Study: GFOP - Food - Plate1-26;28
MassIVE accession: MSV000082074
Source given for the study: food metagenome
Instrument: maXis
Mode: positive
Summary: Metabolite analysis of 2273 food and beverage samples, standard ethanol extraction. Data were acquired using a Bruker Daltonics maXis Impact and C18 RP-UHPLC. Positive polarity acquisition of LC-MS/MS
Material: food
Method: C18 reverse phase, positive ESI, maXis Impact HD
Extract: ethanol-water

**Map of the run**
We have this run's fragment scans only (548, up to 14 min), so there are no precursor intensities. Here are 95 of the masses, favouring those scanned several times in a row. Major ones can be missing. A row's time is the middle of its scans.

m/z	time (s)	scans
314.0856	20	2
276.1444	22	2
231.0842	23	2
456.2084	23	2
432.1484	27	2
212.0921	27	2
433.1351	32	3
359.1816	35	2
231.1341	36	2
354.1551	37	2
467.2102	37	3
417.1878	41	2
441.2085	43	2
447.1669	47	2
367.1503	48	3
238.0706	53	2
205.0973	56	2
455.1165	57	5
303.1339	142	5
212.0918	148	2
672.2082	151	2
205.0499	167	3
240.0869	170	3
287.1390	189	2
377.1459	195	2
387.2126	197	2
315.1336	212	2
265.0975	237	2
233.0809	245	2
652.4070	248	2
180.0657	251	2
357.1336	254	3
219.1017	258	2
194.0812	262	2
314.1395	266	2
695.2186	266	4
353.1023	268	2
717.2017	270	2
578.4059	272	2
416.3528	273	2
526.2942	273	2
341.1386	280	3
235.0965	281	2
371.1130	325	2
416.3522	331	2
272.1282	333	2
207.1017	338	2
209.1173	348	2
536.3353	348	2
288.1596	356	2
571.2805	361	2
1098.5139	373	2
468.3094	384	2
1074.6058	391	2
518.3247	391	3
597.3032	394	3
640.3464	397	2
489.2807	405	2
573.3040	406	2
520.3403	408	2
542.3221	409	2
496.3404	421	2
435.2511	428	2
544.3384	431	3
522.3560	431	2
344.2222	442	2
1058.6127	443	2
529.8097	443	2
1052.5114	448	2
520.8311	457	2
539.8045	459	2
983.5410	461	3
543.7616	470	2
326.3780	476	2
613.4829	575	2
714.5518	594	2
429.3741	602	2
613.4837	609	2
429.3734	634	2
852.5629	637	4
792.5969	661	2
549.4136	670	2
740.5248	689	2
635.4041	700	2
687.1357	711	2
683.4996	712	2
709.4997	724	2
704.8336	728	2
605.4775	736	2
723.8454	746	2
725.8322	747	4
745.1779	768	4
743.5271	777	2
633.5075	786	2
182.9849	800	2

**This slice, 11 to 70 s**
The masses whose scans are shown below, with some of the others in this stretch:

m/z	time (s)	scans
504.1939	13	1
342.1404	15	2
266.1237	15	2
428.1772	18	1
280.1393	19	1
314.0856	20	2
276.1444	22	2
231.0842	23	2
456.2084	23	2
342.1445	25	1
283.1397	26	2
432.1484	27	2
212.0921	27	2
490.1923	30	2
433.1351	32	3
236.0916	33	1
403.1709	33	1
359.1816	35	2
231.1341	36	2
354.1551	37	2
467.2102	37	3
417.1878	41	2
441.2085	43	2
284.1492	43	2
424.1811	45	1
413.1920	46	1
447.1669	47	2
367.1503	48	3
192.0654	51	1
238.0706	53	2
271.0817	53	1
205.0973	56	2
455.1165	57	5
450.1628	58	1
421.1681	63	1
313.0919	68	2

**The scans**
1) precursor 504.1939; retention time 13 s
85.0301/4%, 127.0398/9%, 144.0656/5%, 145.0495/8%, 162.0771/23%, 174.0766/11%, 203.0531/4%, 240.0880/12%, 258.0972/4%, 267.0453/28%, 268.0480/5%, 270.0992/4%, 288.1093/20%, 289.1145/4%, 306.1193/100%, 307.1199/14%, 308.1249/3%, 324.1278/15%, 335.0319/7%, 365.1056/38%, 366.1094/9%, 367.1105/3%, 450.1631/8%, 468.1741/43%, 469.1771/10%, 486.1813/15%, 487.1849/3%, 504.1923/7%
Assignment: Fragments with one fitting formula: 162.0771 C7H8N5+, 145.0495 C6H9O4+, 144.0656 C6H10NO3+. No formula scored well. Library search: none.

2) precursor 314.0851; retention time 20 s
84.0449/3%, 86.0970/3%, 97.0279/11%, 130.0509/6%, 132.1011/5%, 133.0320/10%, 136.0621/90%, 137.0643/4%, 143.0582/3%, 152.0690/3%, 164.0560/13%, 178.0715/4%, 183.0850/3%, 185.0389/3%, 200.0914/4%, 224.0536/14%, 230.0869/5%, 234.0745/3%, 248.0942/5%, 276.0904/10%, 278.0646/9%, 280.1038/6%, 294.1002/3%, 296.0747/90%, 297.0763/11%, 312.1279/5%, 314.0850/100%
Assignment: Best ion formula, uncertain: C11H17NNaO8+. Estimated probability 0.69.
Candidates for C11H17NO8 [M+Na]+, with the chance of each: 0.08 N-Fructosyl pyroglutamate, O=C(O)C1CCC(=O)N1CC1(O)OC(CO)C(O)C1O; 0.07 O=C(O)C1CCC(=O)N1CC1(O)OCC(O)C(O)C1O; 0.03 O=C(CN1C(=O)CCC1C(=O)O)C(O)C(O)C(O)CO; 0.03 O=C(O)C1CCC(=O)N1C1(CO)OC(CO)C(O)C1O; 0.79 something else
Fragment ions: 97.0279 = C5H5O2+; 130.0509 = C5H8NO3+; 132.1011 = C6H14NO2+; 164.0560 = C5H10NO5+; 178.0715 = C6H12NO5+; 200.0914 = C9H14NO4+; 224.0536 = C8H11NNaO5+ (C3H6O3 lost); 296.0747 = C11H15NNaO7+ (H2O lost); 314.0850 = C11H17NNaO8+ (precursor)

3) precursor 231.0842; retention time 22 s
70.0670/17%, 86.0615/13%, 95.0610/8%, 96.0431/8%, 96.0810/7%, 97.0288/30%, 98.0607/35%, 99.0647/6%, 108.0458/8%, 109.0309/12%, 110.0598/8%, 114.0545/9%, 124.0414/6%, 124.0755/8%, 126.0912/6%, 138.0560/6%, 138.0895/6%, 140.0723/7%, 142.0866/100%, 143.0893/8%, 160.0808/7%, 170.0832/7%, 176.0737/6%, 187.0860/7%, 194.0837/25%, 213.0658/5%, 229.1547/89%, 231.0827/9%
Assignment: Fragments with one fitting formula: 126.0912 C7H12NO+, 124.0755 C7H10NO+, 114.0545 C5H8NO2+, 110.0598 C6H8NO+, 96.0810 C6H10N+. No formula scored well. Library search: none.

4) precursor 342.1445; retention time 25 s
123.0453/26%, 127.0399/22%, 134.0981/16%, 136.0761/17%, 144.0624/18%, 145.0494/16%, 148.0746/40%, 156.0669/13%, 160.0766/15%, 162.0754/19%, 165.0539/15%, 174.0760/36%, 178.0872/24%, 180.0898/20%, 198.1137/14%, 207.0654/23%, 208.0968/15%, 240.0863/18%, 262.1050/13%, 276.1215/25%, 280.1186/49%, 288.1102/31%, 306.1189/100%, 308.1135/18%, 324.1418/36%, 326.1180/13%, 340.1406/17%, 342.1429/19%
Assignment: Fragments with one fitting formula: 145.0494 C6H9O4+, 136.0761 C8H10NO+. No formula scored well. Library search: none.

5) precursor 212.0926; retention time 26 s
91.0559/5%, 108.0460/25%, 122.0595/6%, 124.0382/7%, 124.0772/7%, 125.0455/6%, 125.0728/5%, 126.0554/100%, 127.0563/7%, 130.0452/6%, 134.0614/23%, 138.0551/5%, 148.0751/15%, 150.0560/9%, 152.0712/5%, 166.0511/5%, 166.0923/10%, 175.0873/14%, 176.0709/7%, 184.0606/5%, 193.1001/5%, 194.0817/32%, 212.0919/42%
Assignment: Best ion formula, uncertain: C10H14NO4+. Estimated probability 0.77.
Fragment ions: 122.0595 = C7H8NO+ (C3H6O3 lost); 126.0554 = C6H8NO2+ (C4H6O2 lost); 138.0551 = C7H8NO2+ (C3H6O2 lost); 148.0751 = C9H10NO+ (CH2O2 + H2O lost); 150.0560 = C8H8NO2+ (C2H6O2 lost); 152.0712 = C8H10NO2+ (C2H4O2 lost); 176.0709 = C10H10NO2+ (2 H2O lost); 184.0606 = C8H10NO4+ (C2H4 lost); 194.0817 = C10H12NO3+ (H2O lost); 212.0919 = C10H14NO4+ (precursor)

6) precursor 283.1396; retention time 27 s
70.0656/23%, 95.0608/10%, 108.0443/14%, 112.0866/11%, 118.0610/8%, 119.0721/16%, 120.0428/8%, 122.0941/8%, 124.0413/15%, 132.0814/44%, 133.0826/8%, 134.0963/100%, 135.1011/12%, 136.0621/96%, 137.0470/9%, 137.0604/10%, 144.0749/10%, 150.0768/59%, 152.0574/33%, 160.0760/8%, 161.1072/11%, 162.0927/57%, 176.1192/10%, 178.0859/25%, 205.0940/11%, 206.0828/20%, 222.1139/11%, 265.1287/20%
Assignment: Likely formula C12H18N4O4 ([M+H]+, ion C12H19N4O4+). This scan alone may not settle the call. Estimated probability 0.81.
Fragment ions: 70.0656 = C4H8N+; 95.0608 = C5H7N2+; 108.0443 = C6H6NO+; 112.0866 = C5H10N3+; 118.0610 = C3H8N3O2+; 119.0721 = C8H9N+•; 132.0814 = C9H10N+; 134.0963 = C9H12N+; 137.0604 = C8H9O2+; 150.0768 = C5H12NO4+; 152.0574 = C7H8N2O2+•; 160.0760 = C10H10NO+; 161.1072 = C10H13N2+; 176.1192 = C10H14N3+; 178.0859 = C10H12NO2+; 205.0940 = C6H13N4O4+ (C6H6 lost); 265.1287 = C12H17N4O3+ (H2O lost)

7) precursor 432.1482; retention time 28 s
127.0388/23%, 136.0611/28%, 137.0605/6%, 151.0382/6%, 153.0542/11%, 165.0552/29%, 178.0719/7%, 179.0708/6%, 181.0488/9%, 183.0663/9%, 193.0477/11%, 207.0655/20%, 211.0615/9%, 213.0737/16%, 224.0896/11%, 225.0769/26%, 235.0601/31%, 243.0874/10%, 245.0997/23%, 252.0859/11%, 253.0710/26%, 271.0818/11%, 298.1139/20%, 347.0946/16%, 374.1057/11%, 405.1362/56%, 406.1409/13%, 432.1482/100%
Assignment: Best ion formula, uncertain: C16H27NNaO11+. This scan alone may not settle the call. Estimated probability 0.72.
Candidates for C16H27NO11 [M+Na]+, with the chance of each: 0.13 Linustatin, CC(C)(C#N)OC1OC(COC2OC(CO)C(O)C(O)C2O)C(O)C(O)C1O; 0.87 something else
Fragment ions: 127.0388 = C6H7O3+; 136.0611 = C4H10NO4+; 137.0605 = C8H9O2+; 151.0382 = C8H7O3+; 153.0542 = C8H9O3+; 165.0552 = C9H9O3+; 178.0719 = C6H12NO5+; 179.0708 = C10H11O3+; 181.0488 = C9H9O4+; 193.0477 = C8H10NaO4+; 207.0655 = C11H11O4+; 213.0737 = C8H14NaO5+; 224.0896 = C9H15NNaO4+; 235.0601 = C12H11O5+; 243.0874 = C11H15O6+; 245.0997 = C9H18NaO6+; 271.0818 = C12H15O7+; 298.1139 = C10H20NO9+; 347.0946 = C12H20NaO10+ (C4H7NO lost); 374.1057 = C13H21NNaO10+ (C3H6O lost); 405.1362 = C15H26NaO11+ (HCN lost); 432.1482 = C16H27NNaO11+ (precursor)

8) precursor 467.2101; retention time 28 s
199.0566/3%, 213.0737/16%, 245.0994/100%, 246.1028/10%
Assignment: No formula scored well. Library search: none.

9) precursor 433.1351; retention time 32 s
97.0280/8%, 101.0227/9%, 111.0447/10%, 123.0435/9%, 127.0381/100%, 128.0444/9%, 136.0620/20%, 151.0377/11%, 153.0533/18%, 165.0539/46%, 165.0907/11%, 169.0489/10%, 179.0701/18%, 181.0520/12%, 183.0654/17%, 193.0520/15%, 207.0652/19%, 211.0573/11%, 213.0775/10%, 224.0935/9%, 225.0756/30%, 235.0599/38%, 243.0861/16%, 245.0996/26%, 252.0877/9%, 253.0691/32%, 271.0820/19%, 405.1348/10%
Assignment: [M+H]+ of C18H24O12; a weak lead is Licoagroside B, Cc1occc(=O)c1OC1OC(COC(=O)CC(C)(O)CC(=O)O)C(O)C(O)C1O or something close to it. This scan alone may not settle the call. Estimated probability 0.56.
Candidates for C18H24O12 [M+H]+, with the chance of each: 0.24 Licoagroside B, Cc1occc(=O)c1OC1OC(COC(=O)CC(C)(O)CC(=O)O)C(O)C(O)C1O; 0.76 something else
Fragment ions: 97.0280 = C5H5O2+; 101.0227 = C4H5O3+; 111.0447 = C6H7O2+; 123.0435 = C7H7O2+; 127.0381 = C6H7O3+; 165.0539 = C9H9O3+; 165.0907 = C10H13O2+; 169.0489 = C8H9O4+; 179.0701 = C10H11O3+; 183.0654 = C9H11O4+; 207.0652 = C11H11O4+; 225.0756 = C11H13O5+; 235.0599 = C12H11O5+; 243.0861 = C11H15O6+; 271.0820 = C12H15O7+

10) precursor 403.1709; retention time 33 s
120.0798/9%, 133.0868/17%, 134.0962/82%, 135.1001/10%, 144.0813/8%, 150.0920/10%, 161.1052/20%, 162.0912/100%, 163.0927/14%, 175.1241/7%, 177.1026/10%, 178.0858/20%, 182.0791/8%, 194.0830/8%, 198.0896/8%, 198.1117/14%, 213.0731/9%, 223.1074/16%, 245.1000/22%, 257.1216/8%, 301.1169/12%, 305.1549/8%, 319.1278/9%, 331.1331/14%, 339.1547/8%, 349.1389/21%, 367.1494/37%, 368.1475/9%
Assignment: Precursor loses 2 H2O to 367.1494, 3 H2O to 349.1389, C6H12O6 to 223.1074. Fragments with one fitting formula: 144.0813 C10H10N+, 134.0962 C9H12N+. No formula scored well. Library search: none.

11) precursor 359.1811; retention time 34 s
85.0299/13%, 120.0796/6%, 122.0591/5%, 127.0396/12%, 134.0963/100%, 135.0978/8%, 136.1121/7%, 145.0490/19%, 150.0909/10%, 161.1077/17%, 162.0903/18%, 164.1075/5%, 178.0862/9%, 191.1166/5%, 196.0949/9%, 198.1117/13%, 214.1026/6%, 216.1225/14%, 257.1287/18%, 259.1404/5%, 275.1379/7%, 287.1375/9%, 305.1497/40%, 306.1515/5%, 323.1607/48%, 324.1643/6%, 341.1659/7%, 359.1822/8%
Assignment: Likely formula C16H26N2O7 ([M+H]+, ion C16H27N2O7+). Estimated probability 0.81.
Candidates for C16H26N2O7 [M+H]+, with the chance of each: 0.15 O=Cc1ccc(CO)n1CCCCNCC(=O)C(O)C(O)C(O)CO (in silico); 0.85 something else
Fragment ions: 127.0396 = C6H7O3+; 134.0963 = C9H12N+; 136.1121 = C9H14N+; 145.0490 = C6H9O4+; 150.0909 = C9H12NO+; 161.1077 = C10H13N2+; 164.1075 = C10H14NO+; 178.0862 = C10H12NO2+; 198.1117 = C10H16NO3+; 216.1225 = C10H18NO4+; 257.1287 = C15H17N2O2+; 305.1497 = C16H21N2O4+ (3 H2O lost); 323.1607 = C16H23N2O5+ (2 H2O lost); 359.1822 = C16H27N2O7+ (precursor)

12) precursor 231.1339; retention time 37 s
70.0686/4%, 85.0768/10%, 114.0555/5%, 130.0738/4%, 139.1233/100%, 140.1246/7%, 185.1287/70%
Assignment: [M+H]+ of C10H18N2O4; best candidate, uncertain: CC(C)C(NN1CCCC1C(=O)O)C(=O)O. Estimated probability 0.70.
Candidates for C10H18N2O4 [M+H]+, with the chance of each: 0.70 CC(C)C(NN1CCCC1C(=O)O)C(=O)O; 0.06 2-(1-carboxybutyldiazenyl)pentanoic acid, CCCC(N=NC(CCC)C(=O)O)C(=O)O; 0.24 something else
Fragment ions: 85.0768 = C4H9N2+; 114.0555 = C5H8NO2+; 139.1233 = C8H15N2+ (C2H4O4 lost); 185.1287 = C9H17N2O2+ (CH2O2 lost)

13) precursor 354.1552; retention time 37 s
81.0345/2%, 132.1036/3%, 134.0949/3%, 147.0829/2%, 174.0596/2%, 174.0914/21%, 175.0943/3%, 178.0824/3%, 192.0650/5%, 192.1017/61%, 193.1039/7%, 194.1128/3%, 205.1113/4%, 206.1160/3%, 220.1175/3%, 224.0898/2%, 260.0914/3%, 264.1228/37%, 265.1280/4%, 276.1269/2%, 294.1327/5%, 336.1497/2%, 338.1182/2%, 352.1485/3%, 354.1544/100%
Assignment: Likely formula C17H23NO7 ([M+H]+, ion C17H24NO7+). Estimated probability 0.71.
Fragment ions: 174.0914 = C11H12NO+; 192.0650 = C10H10NO3+; 192.1017 = C11H14NO2+; 220.1175 = C9H18NO5+; 260.0914 = C14H14NO4+; 264.1228 = C14H18NO4+ (C3H6O3 lost); 294.1327 = C15H20NO5+ (C2H4O2 lost)

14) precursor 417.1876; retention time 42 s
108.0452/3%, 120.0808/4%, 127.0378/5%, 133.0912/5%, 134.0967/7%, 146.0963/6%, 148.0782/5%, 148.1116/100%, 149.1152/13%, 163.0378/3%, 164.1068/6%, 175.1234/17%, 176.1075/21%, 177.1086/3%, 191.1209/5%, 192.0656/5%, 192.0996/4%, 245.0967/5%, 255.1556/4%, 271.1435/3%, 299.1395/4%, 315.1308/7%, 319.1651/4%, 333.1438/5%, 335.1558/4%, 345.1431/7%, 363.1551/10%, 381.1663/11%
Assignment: Precursor loses 2 H2O to 381.1663. Fragments with one fitting formula: 164.1068 C10H14NO+, 148.1116 C10H14N+, 146.0963 C10H12N+, 134.0967 C9H12N+. Formula candidates: C18H29N2O9+ 0.31. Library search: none.

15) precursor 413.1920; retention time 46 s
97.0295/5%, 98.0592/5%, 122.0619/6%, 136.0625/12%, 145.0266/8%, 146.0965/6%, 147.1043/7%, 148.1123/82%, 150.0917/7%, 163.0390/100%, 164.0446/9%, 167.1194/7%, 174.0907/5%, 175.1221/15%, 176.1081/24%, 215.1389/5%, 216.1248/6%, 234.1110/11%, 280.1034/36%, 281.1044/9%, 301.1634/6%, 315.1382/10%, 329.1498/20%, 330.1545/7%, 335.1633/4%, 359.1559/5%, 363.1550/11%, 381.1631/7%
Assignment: Likely formula C19H28N2O8 ([M+H]+, ion C19H29N2O8+). This scan alone may not settle the call. Estimated probability 0.87.
Candidates for C19H28N2O8 [M+H]+, with the chance of each: 0.13 O=C(C=Cc1ccc(O)c(O)c1)NCCCCNCC(=O)C(O)C(O)C(O)CO (in silico); 0.87 something else
Fragment ions: 98.0592 = C5H8NO+; 136.0625 = C7H8N2O+•; 146.0965 = C10H12N+; 148.1123 = C10H14N+; 150.0917 = C9H12NO+; 163.0390 = C9H7O3+; 174.0907 = C11H12NO+; 175.1221 = C11H15N2+; 215.1389 = C10H19N2O3+; 280.1034 = C10H18NO8+; 329.1498 = C18H21N2O4+; 363.1550 = C18H23N2O6+

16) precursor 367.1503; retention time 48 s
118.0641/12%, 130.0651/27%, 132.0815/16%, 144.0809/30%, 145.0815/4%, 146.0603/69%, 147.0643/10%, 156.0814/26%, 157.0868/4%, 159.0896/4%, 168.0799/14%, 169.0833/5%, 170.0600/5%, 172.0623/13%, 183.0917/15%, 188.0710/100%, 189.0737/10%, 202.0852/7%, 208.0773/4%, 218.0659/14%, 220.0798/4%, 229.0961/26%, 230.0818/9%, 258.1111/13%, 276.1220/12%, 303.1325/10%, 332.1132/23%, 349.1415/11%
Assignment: Likely 1-beta-D-Glucopyranosyl-L-tryptophan, NC(Cc1cn(C2OC(CO)C(O)C(O)C2O)c2ccccc12)C(=O)O (C17H22N2O7, [M+H]+). Estimated probability 0.71. Likely class: Nucleoside and nucleotide analogues.
Candidates for C17H22N2O7 [M+H]+, with the chance of each: 0.71 1-beta-D-Glucopyranosyl-L-tryptophan, NC(Cc1cn(C2OC(CO)C(O)C(O)C2O)c2ccccc12)C(=O)O; 0.09 Tryptophan 2-C-mannoside, NC(Cc1c(C2OC(CO)C(O)C(O)C2O)[nH]c2ccccc12)C(=O)O; 0.20 something else
Fragment ions: 130.0651 = C9H8N+ indolylmethyl (quinolinium); 132.0815 = C9H10N+; 144.0809 = C10H10N+; 146.0603 = C9H8NO+; 156.0814 = C11H10N+; 168.0799 = C12H10N+; 170.0600 = C11H8NO+; 172.0623 = C10H8N2O+•; 183.0917 = C12H11N2+; 188.0710 = C11H10NO2+; 218.0659 = C8H12NO6+; 230.0818 = C13H12NO3+; 332.1132 = C17H18NO6+ (H2O + NH3 lost)

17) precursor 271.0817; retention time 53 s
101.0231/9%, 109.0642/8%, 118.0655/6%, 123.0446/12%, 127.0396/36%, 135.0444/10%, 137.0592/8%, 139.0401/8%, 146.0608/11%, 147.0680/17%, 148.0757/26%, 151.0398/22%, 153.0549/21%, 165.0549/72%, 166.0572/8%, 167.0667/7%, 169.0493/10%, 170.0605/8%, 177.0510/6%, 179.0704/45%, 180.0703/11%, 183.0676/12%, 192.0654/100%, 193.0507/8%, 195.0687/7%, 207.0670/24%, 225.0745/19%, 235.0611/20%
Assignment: Ion formula C12H15O7+; adduct and structure open. Estimated probability 0.95.
Fragment ions: 101.0231 = C4H5O3+; 109.0642 = C7H9O+; 123.0446 = C7H7O2+; 127.0396 = C6H7O3+; 135.0444 = C8H7O2+; 137.0592 = C8H9O2+; 151.0398 = C8H7O3+; 153.0549 = C8H9O3+; 165.0549 = C9H9O3+; 169.0493 = C8H9O4+; 179.0704 = C10H11O3+ (C2H4O4 lost); 235.0611 = C12H11O5+ (2 H2O lost)

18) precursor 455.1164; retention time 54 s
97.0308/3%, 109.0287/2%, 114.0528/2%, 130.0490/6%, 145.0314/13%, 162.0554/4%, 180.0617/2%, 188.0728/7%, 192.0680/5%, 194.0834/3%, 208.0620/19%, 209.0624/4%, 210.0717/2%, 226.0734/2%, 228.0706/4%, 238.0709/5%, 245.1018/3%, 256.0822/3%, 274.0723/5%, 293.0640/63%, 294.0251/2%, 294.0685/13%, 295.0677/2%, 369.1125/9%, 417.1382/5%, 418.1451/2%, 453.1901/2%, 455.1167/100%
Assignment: Likely formula C18H24O12 ([M+Na]+, ion C18H24NaO12+). This scan alone may not settle the call. Estimated probability 0.89.
Candidates for C18H24O12 [M+Na]+, with the chance of each: 0.23 Griselinoside, COC(=O)C1=COC(OC2OC(CO)C(O)C(O)C2O)C2C(C(=O)OC)CC(=O)C12; 0.08 Asperulosidic acid, CC(=O)OCC1=CC(O)C2C(C(=O)O)=COC(OC3OC(CO)C(O)C(O)C3O)C12; 0.69 something else
Fragment ions: 245.1018 = C11H17O6+; 293.0640 = C12H14NaO7+; 455.1167 = C18H24NaO12+ (precursor)

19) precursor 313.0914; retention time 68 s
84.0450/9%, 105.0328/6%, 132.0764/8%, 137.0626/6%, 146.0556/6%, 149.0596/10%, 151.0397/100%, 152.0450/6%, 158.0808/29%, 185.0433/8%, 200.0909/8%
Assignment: Fragments with one fitting formula: 158.0808 C7H12NO3+, 84.0450 C4H6NO+. Formula candidates: C8H18N4O7P+ 0.25. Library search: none.

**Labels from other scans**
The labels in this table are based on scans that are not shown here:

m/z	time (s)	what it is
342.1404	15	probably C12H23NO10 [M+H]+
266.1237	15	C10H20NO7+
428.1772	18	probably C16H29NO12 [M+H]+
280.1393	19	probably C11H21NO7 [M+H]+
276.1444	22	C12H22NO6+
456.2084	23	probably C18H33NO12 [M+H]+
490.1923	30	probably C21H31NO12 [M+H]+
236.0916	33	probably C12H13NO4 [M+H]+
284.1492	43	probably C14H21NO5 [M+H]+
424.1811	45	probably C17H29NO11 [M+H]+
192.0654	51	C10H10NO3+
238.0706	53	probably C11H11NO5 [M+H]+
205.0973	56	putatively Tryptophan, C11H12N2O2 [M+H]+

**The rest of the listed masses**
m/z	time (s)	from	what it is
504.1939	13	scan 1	no label
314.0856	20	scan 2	tentatively C11H17NNaO8+
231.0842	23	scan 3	no label
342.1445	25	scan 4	no label
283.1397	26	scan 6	probably C12H18N4O4 [M+H]+
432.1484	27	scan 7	tentatively C16H27NNaO11+
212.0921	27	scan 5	tentatively C10H14NO4+
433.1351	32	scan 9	tentatively Licoagroside B or an isomer, C18H24O12 [M+H]+
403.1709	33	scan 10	no label
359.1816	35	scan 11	probably C16H26N2O7 [M+H]+
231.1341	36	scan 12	tentatively CC(C)C(NN1CCCC1C(=O)O)C(=O)O, C10H18N2O4 [M+H]+
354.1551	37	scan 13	probably C17H23NO7 [M+H]+
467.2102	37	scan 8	no label
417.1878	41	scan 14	no label
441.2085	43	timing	probably [M+NH4]+ of the molecule that gives 424.1811 (C17H29NO11)
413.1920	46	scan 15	probably C19H28N2O8 [M+H]+
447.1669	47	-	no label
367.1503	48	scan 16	likely 1-beta-D-Glucopyranosyl-L-tryptophan, C17H22N2O7 [M+H]+
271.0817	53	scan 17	C12H15O7+
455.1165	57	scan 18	probably C18H24O12 [M+Na]+
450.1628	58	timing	probably [M+NH4]+ of the molecule that gives 455.1165 (C18H24O12)
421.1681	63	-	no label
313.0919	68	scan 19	no label

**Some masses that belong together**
- At 45 s, 2 masses probably come from one molecule, C17H29NO11: 424.1811 [M+H]+ and 441.2085 [M+NH4]+.
- At 57 s, 2 masses probably come from one molecule, C18H24O12: 455.1165 [M+Na]+ and 450.1628 [M+NH4]+.